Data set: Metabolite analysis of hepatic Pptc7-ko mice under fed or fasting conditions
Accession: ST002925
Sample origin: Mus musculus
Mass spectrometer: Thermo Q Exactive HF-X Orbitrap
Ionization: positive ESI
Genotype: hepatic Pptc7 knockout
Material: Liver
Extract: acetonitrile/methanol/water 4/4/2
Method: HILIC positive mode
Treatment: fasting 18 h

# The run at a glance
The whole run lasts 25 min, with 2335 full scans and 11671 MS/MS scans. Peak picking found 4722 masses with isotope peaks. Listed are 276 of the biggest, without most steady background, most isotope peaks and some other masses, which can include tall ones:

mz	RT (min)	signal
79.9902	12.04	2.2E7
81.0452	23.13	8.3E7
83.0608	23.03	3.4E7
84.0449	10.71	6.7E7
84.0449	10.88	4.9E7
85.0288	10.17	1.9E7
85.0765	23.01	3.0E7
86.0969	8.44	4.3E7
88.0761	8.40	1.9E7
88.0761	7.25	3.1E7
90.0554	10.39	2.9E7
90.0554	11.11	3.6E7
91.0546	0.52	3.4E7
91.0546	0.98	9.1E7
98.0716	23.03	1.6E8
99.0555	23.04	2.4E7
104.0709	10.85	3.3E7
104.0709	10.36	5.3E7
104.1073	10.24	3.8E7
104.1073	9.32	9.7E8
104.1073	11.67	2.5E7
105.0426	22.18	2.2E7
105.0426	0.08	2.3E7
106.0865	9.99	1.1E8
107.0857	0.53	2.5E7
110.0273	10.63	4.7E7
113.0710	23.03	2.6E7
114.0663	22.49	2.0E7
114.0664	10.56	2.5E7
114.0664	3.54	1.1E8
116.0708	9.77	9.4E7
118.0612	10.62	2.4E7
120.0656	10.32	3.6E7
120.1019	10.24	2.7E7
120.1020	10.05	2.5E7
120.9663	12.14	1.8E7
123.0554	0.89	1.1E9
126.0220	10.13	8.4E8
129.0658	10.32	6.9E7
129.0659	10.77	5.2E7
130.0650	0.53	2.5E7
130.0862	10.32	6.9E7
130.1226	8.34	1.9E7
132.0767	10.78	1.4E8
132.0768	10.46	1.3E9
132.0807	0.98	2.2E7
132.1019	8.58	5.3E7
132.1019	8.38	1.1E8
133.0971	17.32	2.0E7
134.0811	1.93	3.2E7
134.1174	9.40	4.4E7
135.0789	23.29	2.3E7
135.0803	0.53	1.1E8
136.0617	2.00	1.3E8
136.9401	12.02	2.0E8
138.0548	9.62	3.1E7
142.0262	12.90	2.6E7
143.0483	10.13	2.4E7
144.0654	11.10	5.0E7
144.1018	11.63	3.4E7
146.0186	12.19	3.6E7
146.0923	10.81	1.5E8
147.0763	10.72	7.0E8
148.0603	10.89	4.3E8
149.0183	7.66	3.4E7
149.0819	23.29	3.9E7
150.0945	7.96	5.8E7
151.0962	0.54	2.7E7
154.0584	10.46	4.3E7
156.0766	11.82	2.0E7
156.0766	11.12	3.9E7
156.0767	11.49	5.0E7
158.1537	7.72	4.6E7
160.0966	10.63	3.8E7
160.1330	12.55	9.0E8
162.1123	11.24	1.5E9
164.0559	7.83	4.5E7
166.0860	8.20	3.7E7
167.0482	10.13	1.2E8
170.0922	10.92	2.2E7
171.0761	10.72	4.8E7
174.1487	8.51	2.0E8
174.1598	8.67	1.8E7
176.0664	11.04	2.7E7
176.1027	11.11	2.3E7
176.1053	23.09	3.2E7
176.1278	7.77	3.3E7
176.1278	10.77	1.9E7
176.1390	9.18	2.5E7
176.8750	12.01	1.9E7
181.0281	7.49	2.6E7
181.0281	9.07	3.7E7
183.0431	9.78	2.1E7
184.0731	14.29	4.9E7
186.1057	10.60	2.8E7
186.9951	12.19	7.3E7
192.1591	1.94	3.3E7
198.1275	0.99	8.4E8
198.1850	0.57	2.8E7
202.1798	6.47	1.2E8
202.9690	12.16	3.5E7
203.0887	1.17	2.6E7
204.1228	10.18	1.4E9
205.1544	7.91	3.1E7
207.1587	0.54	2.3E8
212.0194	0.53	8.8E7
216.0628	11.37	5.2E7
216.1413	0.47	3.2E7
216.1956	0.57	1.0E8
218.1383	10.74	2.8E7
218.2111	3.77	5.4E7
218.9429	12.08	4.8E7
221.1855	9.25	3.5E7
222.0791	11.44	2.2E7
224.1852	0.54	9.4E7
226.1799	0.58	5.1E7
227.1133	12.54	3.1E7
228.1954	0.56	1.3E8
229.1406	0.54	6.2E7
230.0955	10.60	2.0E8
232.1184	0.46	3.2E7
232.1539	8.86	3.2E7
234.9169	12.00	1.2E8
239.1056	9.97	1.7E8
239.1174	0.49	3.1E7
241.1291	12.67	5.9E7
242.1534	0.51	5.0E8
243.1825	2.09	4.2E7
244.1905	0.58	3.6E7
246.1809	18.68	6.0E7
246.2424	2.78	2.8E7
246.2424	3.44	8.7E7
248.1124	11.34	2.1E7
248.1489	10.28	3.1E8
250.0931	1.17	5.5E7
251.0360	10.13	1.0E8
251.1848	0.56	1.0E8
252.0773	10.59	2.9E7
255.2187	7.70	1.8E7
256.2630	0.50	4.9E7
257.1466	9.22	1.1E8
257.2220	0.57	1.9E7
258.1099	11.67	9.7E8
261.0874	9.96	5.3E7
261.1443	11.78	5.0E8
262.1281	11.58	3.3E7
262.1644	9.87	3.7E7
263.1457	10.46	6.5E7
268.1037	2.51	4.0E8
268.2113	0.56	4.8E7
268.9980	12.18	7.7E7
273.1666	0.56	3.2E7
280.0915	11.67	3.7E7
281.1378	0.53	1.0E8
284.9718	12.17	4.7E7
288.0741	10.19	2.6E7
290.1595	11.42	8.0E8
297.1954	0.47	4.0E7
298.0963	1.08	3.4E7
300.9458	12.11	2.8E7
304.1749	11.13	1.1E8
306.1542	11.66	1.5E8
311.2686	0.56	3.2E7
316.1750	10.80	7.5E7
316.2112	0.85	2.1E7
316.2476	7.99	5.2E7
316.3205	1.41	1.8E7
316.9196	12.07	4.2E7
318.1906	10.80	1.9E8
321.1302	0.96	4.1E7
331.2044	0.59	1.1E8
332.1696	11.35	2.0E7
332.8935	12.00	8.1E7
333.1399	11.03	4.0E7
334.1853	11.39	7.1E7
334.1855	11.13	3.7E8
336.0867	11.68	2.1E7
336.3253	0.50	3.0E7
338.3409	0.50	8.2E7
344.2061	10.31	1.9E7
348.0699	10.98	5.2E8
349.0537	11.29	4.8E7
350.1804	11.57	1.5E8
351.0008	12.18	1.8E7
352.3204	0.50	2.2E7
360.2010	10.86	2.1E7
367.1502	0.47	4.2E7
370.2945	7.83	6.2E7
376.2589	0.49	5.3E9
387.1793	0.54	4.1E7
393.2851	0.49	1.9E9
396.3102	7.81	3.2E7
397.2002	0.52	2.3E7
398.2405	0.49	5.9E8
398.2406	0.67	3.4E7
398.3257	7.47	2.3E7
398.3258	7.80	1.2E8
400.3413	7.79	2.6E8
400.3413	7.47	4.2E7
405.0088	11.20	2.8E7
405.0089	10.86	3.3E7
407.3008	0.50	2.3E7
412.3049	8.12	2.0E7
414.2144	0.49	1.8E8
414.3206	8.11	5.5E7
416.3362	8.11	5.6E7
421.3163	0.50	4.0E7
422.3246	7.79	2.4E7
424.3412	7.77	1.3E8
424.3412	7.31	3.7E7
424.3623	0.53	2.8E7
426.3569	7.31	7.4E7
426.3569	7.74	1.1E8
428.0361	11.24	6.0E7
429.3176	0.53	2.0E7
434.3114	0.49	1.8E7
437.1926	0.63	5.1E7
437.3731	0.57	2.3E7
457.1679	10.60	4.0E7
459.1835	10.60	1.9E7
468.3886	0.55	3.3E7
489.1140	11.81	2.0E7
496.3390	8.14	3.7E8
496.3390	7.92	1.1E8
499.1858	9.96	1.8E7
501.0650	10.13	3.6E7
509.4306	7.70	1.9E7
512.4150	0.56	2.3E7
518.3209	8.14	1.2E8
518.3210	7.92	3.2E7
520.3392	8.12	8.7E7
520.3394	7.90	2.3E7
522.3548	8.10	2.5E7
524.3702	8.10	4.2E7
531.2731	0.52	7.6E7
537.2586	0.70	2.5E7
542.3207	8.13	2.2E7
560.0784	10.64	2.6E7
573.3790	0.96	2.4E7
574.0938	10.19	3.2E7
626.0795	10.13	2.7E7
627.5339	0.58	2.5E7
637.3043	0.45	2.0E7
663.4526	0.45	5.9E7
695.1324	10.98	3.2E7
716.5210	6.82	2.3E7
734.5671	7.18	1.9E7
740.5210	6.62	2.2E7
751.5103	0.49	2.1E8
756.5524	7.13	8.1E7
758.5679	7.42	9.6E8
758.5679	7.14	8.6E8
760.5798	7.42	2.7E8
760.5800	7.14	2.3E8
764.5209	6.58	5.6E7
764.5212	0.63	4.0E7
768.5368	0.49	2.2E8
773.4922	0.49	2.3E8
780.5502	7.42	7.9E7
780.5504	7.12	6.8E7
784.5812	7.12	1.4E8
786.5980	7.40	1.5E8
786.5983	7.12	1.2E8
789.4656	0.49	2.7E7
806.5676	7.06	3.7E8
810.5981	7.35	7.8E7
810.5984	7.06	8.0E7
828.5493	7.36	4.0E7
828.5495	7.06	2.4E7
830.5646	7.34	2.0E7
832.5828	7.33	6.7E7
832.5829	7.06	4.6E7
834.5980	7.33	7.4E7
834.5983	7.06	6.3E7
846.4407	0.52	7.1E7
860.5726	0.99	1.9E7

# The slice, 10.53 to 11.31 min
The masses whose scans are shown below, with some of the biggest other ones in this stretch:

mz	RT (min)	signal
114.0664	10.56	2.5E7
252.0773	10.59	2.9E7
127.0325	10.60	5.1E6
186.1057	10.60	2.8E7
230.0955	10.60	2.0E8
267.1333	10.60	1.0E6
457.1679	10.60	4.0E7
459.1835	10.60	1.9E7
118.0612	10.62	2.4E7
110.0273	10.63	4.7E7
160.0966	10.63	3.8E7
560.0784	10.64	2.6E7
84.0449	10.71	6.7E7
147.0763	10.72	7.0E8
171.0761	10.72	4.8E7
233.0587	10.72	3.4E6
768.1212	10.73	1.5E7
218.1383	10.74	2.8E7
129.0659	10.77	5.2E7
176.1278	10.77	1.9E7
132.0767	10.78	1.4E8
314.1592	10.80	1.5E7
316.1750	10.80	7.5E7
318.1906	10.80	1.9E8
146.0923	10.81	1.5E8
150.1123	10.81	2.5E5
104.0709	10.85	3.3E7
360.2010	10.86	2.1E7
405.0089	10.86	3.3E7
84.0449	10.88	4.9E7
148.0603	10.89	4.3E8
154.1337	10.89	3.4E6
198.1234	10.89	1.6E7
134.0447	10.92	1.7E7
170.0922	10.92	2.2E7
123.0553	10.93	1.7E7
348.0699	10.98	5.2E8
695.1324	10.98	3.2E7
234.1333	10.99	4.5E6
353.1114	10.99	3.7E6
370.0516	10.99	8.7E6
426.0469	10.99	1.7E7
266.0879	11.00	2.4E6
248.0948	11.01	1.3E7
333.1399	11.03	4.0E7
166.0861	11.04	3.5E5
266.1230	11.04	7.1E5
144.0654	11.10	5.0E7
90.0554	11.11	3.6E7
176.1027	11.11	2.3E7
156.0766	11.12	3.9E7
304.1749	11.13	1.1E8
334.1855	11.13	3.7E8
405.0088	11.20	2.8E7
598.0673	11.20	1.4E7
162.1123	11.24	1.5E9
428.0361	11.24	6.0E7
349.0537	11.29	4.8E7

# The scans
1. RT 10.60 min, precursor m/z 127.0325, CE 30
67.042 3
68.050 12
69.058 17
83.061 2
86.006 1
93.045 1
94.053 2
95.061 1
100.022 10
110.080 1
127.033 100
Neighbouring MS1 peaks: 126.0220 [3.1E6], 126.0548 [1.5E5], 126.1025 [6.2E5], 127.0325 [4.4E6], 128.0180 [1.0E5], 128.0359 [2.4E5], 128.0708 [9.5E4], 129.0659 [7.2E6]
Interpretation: The ion is C5H7N2S+. May be an in-source fragment. Confidence 1.00.
Peak formulas, by exact mass: 68.050 C4H6N+ | 83.061 C4H7N2+ | 86.006 C3H4NS+ | 94.053 C5H6N2+• | 100.022 C4H6NS+ | 127.033 precursor

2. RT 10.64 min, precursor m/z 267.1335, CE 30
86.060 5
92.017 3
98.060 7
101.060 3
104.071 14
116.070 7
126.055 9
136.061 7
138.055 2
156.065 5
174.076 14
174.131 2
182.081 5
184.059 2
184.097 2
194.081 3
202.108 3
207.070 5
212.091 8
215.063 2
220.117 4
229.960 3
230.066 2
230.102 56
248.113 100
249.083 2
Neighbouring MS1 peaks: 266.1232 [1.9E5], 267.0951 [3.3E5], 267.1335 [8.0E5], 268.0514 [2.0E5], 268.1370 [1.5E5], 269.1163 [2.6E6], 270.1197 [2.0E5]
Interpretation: The ion is C13H19N2O4+. This scan alone may not settle the call. Much of the strong signal is not assigned to this ion.

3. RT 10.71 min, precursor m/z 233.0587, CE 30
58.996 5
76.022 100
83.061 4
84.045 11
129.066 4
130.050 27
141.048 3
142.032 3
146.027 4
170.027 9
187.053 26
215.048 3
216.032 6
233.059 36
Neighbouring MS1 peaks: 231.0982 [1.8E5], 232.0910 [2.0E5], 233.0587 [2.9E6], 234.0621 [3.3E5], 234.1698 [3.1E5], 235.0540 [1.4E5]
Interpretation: The ion is C8H13N2O4S+. Confidence 1.00. Likely class: Carboxylic acids and derivatives.
Peak formulas, by exact mass: 58.996 C2H3S+ | 76.022 C2H6NS+ | 84.045 C4H6NO+ | 129.066 C5H9N2O2+ | 130.050 C5H8NO3+ | 170.027 C7H8NO2S+ | 187.053 C7H11N2O2S+ | 216.032 C8H10NO4S+ | 233.059 precursor

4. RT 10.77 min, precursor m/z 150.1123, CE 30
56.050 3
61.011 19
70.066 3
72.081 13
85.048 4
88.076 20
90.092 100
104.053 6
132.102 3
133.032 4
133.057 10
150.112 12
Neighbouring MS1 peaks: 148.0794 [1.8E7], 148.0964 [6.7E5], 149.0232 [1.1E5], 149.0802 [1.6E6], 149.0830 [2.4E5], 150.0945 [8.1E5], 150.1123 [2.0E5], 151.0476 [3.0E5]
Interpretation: The ion is C6H16NO3+. Confidence 0.98.
Chance of each structure for C6H15NO3 [M+H]+: CC(NCCCO)C(O)O (0.18) | something else (0.82)
Peak formulas, by exact mass: 72.081 C4H10N+ | 88.076 C4H10NO+ | 90.092 C4H12NO+ | 150.112 precursor

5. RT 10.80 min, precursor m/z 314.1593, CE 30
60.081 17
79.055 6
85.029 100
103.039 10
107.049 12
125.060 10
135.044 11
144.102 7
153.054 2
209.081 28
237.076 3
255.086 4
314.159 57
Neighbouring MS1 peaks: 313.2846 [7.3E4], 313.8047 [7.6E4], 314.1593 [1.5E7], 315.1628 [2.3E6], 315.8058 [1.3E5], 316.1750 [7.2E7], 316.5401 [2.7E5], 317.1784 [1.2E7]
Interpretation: The ion is C15H24NO6+. Confidence 1.00. Likely class: Fatty Acyls.
Peak formulas, by exact mass: 60.081 C3H10N+ | 79.055 C6H7+ | 85.029 C4H5O2+ | 103.039 C4H7O3+ | 107.049 C7H7O+ | 125.060 C7H9O2+ | 135.044 C8H7O2+ | 144.102 C7H14NO2+ | 209.081 C11H13O4+ | 255.086 C12H15O6+ | 314.159 precursor

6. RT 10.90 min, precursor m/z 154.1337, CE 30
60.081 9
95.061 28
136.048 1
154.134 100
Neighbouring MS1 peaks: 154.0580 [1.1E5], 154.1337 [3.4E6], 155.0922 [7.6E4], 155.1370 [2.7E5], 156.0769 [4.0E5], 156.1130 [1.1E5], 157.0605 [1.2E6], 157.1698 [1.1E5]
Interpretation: The ion is C8H16N3+. May be an in-source fragment. Confidence 1.00.
Peak formulas, by exact mass: 60.081 C3H10N+ | 95.061 C5H7N2+ | 154.134 precursor

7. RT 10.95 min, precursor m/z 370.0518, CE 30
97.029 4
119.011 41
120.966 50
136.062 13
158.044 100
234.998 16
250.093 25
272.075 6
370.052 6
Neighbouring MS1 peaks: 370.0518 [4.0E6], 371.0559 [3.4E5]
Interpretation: Putatively adenosine 5'-monophosphate (C10H14N5O7P, [M+Na]+): Nc1ncnc2c1ncn2C1OC(COP(=O)(O)O)C(O)C1O.
Peak formulas, by exact mass: 97.029 C5H5O2+ | 119.011 C5H4NaO2+ | 136.062 C5H6N5+ protonated adenine | 158.044 C5H5N5Na+ | 234.998 C5H9NaO7P+ | 370.052 precursor

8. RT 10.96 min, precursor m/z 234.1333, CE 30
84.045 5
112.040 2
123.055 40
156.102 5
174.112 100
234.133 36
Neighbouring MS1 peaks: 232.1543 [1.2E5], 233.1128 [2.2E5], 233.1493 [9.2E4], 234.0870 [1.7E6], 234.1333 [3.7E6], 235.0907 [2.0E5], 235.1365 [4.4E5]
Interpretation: Likely formula C10H19NO5 ([M+H]+, ion C10H20NO5+). Confidence 0.94.
Peak formulas, by exact mass: 84.045 C4H6NO+ | 156.102 C8H14NO2+ | 174.112 C8H16NO3+ | 234.133 precursor

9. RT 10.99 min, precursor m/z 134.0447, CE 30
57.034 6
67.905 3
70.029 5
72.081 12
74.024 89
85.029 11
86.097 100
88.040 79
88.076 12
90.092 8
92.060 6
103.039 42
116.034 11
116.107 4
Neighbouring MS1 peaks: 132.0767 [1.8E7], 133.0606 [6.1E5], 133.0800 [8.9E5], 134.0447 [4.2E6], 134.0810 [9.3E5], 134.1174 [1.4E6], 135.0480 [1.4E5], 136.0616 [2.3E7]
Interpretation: Aspartic acid, NC(CC(=O)O)C(=O)O; C4H7NO4, [M+H]+. No standard was run. Confidence 0.93. Likely class: Carboxylic acids and derivatives.
Chance of each structure for C4H7NO4 [M+H]+: Aspartic acid, NC(CC(=O)O)C(=O)O (0.93) | something else (0.07)
Peak formulas, by exact mass: 57.034 C3H5O+ | 70.029 C3H4NO+ | 74.024 C2H4NO2+ | 88.040 C3H6NO2+ | 116.034 C4H6NO3+

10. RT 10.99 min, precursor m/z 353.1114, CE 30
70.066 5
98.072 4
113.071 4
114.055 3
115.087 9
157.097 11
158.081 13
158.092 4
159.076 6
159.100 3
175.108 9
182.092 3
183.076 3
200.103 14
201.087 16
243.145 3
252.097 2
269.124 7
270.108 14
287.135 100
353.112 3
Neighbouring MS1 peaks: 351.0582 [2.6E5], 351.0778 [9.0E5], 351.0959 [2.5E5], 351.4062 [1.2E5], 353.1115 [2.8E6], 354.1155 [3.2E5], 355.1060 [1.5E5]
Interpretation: Ranked ion formulas (unconfirmed): C11H21N4O7S+ 0.13. Small ions: 159.076 C6H11N2O3+, 158.081 C7H12NO3+, 157.097 C7H13N2O2+, 115.087 C5H11N2O+, 70.066 C4H8N+.

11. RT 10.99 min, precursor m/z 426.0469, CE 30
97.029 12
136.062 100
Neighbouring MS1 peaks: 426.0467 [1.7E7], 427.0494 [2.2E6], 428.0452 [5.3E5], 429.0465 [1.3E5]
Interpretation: Likely formula C11H16N5O9PS ([M+H]+, ion C11H17N5O9PS+). Confidence 0.86.
Chance of each structure for C11H16N5O9PS [M+H]+: CS(=O)(=O)OP(=O)(O)OCC1OC(n2cnc3c(N)ncnc32)C(O)C1O (in silico) (0.19) | Nc1ncnc2c1ncn2C1OC(COP(=O)(O)CS(=O)(=O)O)C(O)C1O (0.04) | something else (0.77)
Peak formulas, by exact mass: 97.029 C5H5O2+ | 136.062 C5H6N5+

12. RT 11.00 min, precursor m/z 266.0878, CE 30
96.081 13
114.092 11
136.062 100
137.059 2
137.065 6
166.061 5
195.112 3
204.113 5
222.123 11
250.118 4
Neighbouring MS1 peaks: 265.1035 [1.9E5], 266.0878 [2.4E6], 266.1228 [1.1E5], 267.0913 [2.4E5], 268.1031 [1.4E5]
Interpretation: Likely formula C10H11N5O4 ([M+H]+, ion C10H12N5O4+). Confidence 0.96. Likely class: Imidazopyrimidines.
Chance of each structure for C10H11N5O4 [M+H]+: Adenosine dialdehyde, Nc1ncnc2c1ncn2C(C=O)OC(C=O)CO (0.47) | 5'-dehydroadenosine, Nc1ncnc2c1ncn2C1OC(C=O)C(O)C1O (0.16) | 5-(6-aminopurin-9-yl)-3-hydroxyoxolane-2-carboxylic acid, Nc1ncnc2c1ncn2C1CC(O)C(C(=O)O)O1 (0.03) | something else (0.34)
Peak formulas, by exact mass: 96.081 C6H10N+ | 136.062 C5H6N5+ | 166.061 C7H8N3O2+

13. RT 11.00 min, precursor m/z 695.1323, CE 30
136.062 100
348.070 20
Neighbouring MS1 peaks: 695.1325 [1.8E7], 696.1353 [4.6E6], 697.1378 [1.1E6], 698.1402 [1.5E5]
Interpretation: Comes out with scan 7, and the two masses fit one molecule, C10H14N5O7P, as [M+Na]+ there and [2M+H]+ here. So this ion is probably C20H29N10O14P2+.
Peak formulas, by exact mass: 136.062 C5H6N5+

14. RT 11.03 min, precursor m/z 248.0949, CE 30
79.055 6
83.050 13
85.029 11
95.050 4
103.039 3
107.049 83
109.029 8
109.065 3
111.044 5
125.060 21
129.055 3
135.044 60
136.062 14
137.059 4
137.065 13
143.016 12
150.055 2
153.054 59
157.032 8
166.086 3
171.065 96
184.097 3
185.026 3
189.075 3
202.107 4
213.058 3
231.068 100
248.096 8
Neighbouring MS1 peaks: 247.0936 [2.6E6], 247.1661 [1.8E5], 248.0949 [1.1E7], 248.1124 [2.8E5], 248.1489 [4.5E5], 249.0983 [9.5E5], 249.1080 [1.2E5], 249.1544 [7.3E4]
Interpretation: The ion is C10H18NO4S+. Confidence 0.99.
Peak formulas, by exact mass: 79.055 C6H7+ | 83.050 C5H7O+ | 85.029 C4H5O2+ | 107.049 C7H7O+ | 109.029 C6H5O2+ | 111.044 C6H7O2+ | 125.060 C7H9O2+ | 135.044 C8H7O2+ | 137.059 C8H9O2+ | 143.016 C6H7O2S+ | 153.054 C8H9O3+ | 157.032 C7H9O2S+ | 171.065 C8H11O4+ | 231.068 C10H15O4S+ | 248.096 precursor

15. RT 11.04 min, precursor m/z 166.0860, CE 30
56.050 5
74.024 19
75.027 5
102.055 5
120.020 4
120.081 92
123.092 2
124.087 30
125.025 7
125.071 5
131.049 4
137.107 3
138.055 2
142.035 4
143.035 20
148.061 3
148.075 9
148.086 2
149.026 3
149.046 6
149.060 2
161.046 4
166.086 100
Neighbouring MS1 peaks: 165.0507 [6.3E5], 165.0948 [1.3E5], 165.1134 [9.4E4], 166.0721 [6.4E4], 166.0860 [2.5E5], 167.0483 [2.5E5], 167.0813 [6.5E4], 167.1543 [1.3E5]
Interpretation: [M+H]+ of C9H11NO2; a weak lead is Phenylalanine, NC(Cc1ccccc1)C(=O)O or something close to it. Confidence 0.69.
Chance of each structure for C9H11NO2 [M+H]+: Phenylalanine, NC(Cc1ccccc1)C(=O)O (0.44) | something else (0.56)
Peak formulas, by exact mass: 56.050 C3H6N+ | 74.024 C2H4NO2+ | 102.055 C4H8NO2+ | 120.081 C8H10N+ | 131.049 C9H7O+ | 148.075 C9H10NO+ | 166.086 precursor

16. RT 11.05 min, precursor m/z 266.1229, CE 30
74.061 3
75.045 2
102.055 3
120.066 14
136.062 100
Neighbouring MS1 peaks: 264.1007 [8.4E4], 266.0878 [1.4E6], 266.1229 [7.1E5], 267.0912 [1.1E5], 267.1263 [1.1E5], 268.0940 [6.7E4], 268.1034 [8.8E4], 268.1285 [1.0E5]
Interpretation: The ion is C10H20NO7+. This scan alone may not settle the call. The spectrum may be mixed.

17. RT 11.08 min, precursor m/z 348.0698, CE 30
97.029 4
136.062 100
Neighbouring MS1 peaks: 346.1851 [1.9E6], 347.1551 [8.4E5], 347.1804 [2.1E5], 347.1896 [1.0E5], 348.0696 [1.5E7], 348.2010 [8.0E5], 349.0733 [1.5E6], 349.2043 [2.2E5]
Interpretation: Appears at about the same time as scan 7, and together they fit one molecule, C10H14N5O7P, as [M+Na]+ there and [M+H]+ here. [M+H]+ of C10H14N5O7P, probably adenosine 5'-monophosphate, Nc1ncnc2c1ncn2C1OC(COP(=O)(O)O)C(O)C1O. Confidence 0.79. Likely class: Purine nucleotides.
Chance of each structure for C10H14N5O7P [M+H]+: adenosine 5'-monophosphate, Nc1ncnc2c1ncn2C1OC(COP(=O)(O)O)C(O)C1O (0.79) | 2'-Adenylic acid, Nc1ncnc2c1ncn2C1OC(CO)C(O)C1OP(=O)(O)O (0.05) | 3'-AMP, Nc1ncnc2c1ncn2C1OC(CO)C(OP(=O)(O)O)C1O (0.04) | 7-(5-O-phosphono-ribofuranosyl)-7H-purin-2-amine, N=c1nc2ncn(C3OC(COP(=O)(O)O)C(O)C3O)c2c[nH]1 (0.03) | something else (0.09)
Peak formulas, by exact mass: 97.029 C5H5O2+ | 136.062 C5H6N5+ protonated adenine

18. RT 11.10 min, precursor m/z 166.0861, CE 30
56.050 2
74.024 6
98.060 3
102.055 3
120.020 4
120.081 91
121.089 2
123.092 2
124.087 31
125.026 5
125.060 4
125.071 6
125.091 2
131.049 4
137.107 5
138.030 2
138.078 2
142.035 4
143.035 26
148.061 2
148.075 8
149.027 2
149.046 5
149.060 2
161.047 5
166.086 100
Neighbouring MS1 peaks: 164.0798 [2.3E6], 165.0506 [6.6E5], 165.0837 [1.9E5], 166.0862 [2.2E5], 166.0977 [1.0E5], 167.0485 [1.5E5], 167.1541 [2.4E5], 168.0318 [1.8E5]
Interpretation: [M+H]+ of C9H11NO2; a weak lead is Phenylalanine, NC(Cc1ccccc1)C(=O)O or something close to it. Confidence 0.69.
Chance of each structure for C9H11NO2 [M+H]+: Phenylalanine, NC(Cc1ccccc1)C(=O)O (0.44) | something else (0.56)
Peak formulas, by exact mass: 74.024 C2H4NO2+ | 120.081 C8H10N+ | 131.049 C9H7O+ | 148.075 C9H10NO+ | 166.086 precursor

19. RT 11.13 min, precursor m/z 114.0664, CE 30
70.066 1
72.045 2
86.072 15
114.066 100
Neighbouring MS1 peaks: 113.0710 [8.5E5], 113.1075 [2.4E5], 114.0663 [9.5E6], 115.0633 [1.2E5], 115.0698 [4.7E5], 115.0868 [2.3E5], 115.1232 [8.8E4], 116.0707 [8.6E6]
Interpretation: Tentatively Creatinine, CN1CC(=O)NC1=N (C4H7N3O, [M+H]+). Confidence 0.59.
Chance of each structure for C4H7N3O [M+H]+: Creatinine, CN1CC(=O)NC1=N (0.59) | something else (0.41)
Peak formulas, by exact mass: 72.045 C3H6NO+ | 86.072 C3H8N3+ | 114.066 precursor

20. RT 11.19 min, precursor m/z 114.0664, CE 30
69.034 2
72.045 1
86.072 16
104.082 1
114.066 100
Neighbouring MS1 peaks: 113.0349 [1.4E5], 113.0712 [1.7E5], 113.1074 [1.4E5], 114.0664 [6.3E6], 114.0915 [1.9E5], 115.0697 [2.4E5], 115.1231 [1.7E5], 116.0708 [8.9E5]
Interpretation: Likely Creatinine, CN1CC(=O)NC1=N or a close isomer (C4H7N3O, [M+H]+). Confidence 0.71.
Chance of each structure: Creatinine, CN1CC(=O)NC1=N as [M+H]+ (0.36) | Creatine, CN(CC(=O)O)C(=N)N as [M+H-H2O]+ (0.05) | something else (0.59)
Peak formulas, by exact mass: 72.045 C3H6NO+ | 86.072 C3H8N3+ | 114.066 precursor

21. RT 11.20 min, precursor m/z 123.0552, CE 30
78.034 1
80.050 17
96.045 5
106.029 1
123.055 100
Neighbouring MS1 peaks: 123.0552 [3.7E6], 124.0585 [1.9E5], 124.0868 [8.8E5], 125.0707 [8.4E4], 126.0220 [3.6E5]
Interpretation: Tentatively Nicotinamide, NC(=O)c1cccnc1 (C6H6N2O, [M+H]+). Confidence 0.65. Likely class: Pyridines and derivatives.
Chance of each structure for C6H6N2O [M+H]+: Nicotinamide, NC(=O)c1cccnc1 (0.65) | something else (0.35)
Peak formulas, by exact mass: 78.034 C5H4N+ | 80.050 C5H6N+ | 96.045 C5H6NO+ | 106.029 C6H4NO+ | 123.055 precursor

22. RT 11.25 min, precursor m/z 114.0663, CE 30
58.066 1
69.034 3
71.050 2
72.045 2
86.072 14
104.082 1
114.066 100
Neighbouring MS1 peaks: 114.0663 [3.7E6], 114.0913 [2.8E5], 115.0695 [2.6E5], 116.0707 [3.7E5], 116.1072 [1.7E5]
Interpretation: Likely formula C4H7N3O ([M+H]+, ion C4H8N3O+). Confidence 0.86.
Chance of each structure: Creatinine, CN1CC(=O)NC1=N as [M+H]+ (0.19) | Creatine, CN(CC(=O)O)C(=N)N as [M+H-H2O]+ (0.16) | Cc1[nH]c(N)nc1O as [M+H]+ (in silico) (0.06) | something else (0.59)
Peak formulas, by exact mass: 58.066 C3H8N+ | 72.045 C3H6NO+ | 86.072 C3H8N3+ | 114.066 precursor

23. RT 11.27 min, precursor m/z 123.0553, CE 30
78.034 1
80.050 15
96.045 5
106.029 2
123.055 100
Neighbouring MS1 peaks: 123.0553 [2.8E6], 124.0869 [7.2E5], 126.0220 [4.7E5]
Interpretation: Tentatively Nicotinamide, NC(=O)c1cccnc1 (C6H6N2O, [M+H]+). Confidence 0.65. Likely class: Pyridines and derivatives.
Chance of each structure for C6H6N2O [M+H]+: Nicotinamide, NC(=O)c1cccnc1 (0.65) | something else (0.35)
Peak formulas, by exact mass: 78.034 C5H4N+ | 80.050 C5H6N+ | 96.045 C5H6NO+ | 106.029 C6H4NO+ | 123.055 precursor

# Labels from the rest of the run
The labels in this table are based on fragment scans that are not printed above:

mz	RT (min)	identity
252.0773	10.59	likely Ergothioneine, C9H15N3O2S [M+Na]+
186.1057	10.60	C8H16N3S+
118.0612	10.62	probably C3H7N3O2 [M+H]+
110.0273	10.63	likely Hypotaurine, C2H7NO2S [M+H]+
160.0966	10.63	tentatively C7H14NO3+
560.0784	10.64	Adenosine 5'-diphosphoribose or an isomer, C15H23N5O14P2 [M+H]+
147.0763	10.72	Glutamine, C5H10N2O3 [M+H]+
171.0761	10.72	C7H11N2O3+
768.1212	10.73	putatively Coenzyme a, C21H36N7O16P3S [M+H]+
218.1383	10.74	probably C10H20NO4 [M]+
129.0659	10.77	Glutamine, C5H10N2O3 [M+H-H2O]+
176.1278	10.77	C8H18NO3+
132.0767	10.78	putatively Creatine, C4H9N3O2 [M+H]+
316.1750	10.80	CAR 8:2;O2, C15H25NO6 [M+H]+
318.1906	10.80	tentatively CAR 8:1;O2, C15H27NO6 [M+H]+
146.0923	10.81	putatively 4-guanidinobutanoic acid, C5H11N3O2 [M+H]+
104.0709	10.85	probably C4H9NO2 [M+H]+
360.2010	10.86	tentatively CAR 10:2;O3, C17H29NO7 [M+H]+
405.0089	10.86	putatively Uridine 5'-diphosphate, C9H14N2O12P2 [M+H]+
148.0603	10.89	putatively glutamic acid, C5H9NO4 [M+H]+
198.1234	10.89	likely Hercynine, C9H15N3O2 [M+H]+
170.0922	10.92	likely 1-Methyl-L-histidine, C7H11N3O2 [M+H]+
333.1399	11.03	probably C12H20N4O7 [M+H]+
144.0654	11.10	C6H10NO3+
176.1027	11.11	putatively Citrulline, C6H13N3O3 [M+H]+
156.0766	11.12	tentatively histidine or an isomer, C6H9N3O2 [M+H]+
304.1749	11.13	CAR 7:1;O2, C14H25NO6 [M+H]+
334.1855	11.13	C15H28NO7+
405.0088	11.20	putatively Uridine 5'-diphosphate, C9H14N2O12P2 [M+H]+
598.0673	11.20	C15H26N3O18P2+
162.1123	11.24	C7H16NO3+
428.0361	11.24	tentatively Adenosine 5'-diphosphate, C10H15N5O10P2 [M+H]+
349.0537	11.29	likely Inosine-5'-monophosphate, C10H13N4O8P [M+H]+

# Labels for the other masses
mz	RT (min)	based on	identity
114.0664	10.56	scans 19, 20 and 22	likely Creatinine or an isomer, C4H7N3O [M+H]+
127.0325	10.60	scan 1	C5H7N2S+
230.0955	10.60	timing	probably [M+H]+ of the molecule that gives 252.0773 (likely Ergothioneine)
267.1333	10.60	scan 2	probably C13H19N2O4+ (the spectrum may be mixed)
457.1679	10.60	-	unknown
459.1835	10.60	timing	probably [2M+H]+ of the molecule that gives 252.0773 (likely Ergothioneine)
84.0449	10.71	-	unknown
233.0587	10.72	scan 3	C8H13N2O4S+
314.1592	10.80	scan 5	C15H24NO6+
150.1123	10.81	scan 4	C6H16NO3+
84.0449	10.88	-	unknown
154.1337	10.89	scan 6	C8H16N3+
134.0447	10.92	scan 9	Aspartic acid, C4H7NO4 [M+H]+
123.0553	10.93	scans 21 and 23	tentatively Nicotinamide, C6H6N2O [M+H]+
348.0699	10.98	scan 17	likely adenosine 5'-monophosphate, C10H14N5O7P [M+H]+
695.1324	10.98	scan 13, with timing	probably [2M+H]+ of the molecule that gives 348.0699 (likely adenosine 5'-monophosphate)
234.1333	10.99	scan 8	probably C10H19NO5 [M+H]+
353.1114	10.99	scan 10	unknown
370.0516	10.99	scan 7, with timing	probably [M+Na]+ of the molecule that gives 348.0699 (likely adenosine 5'-monophosphate)
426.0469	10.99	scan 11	probably C11H16N5O9PS [M+H]+
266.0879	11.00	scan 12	probably C10H11N5O4 [M+H]+
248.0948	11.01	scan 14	C10H18NO4S+
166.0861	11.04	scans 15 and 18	tentatively Phenylalanine or an isomer, C9H11NO2 [M+H]+
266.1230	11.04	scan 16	probably C10H20NO7+ (the spectrum may be mixed)
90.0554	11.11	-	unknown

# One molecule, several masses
- At 10.59 min, 3 masses probably come from one molecule, likely Ergothioneine (C9H15N3O2S): 252.0773 [M+Na]+, 230.0955 [M+H]+ and 459.1835 [2M+H]+.
- At 10.98 min, 3 masses probably come from one molecule, likely adenosine 5'-monophosphate (C10H14N5O7P): 348.0699 [M+H]+, 370.0516 [M+Na]+ and 695.1324 [2M+H]+.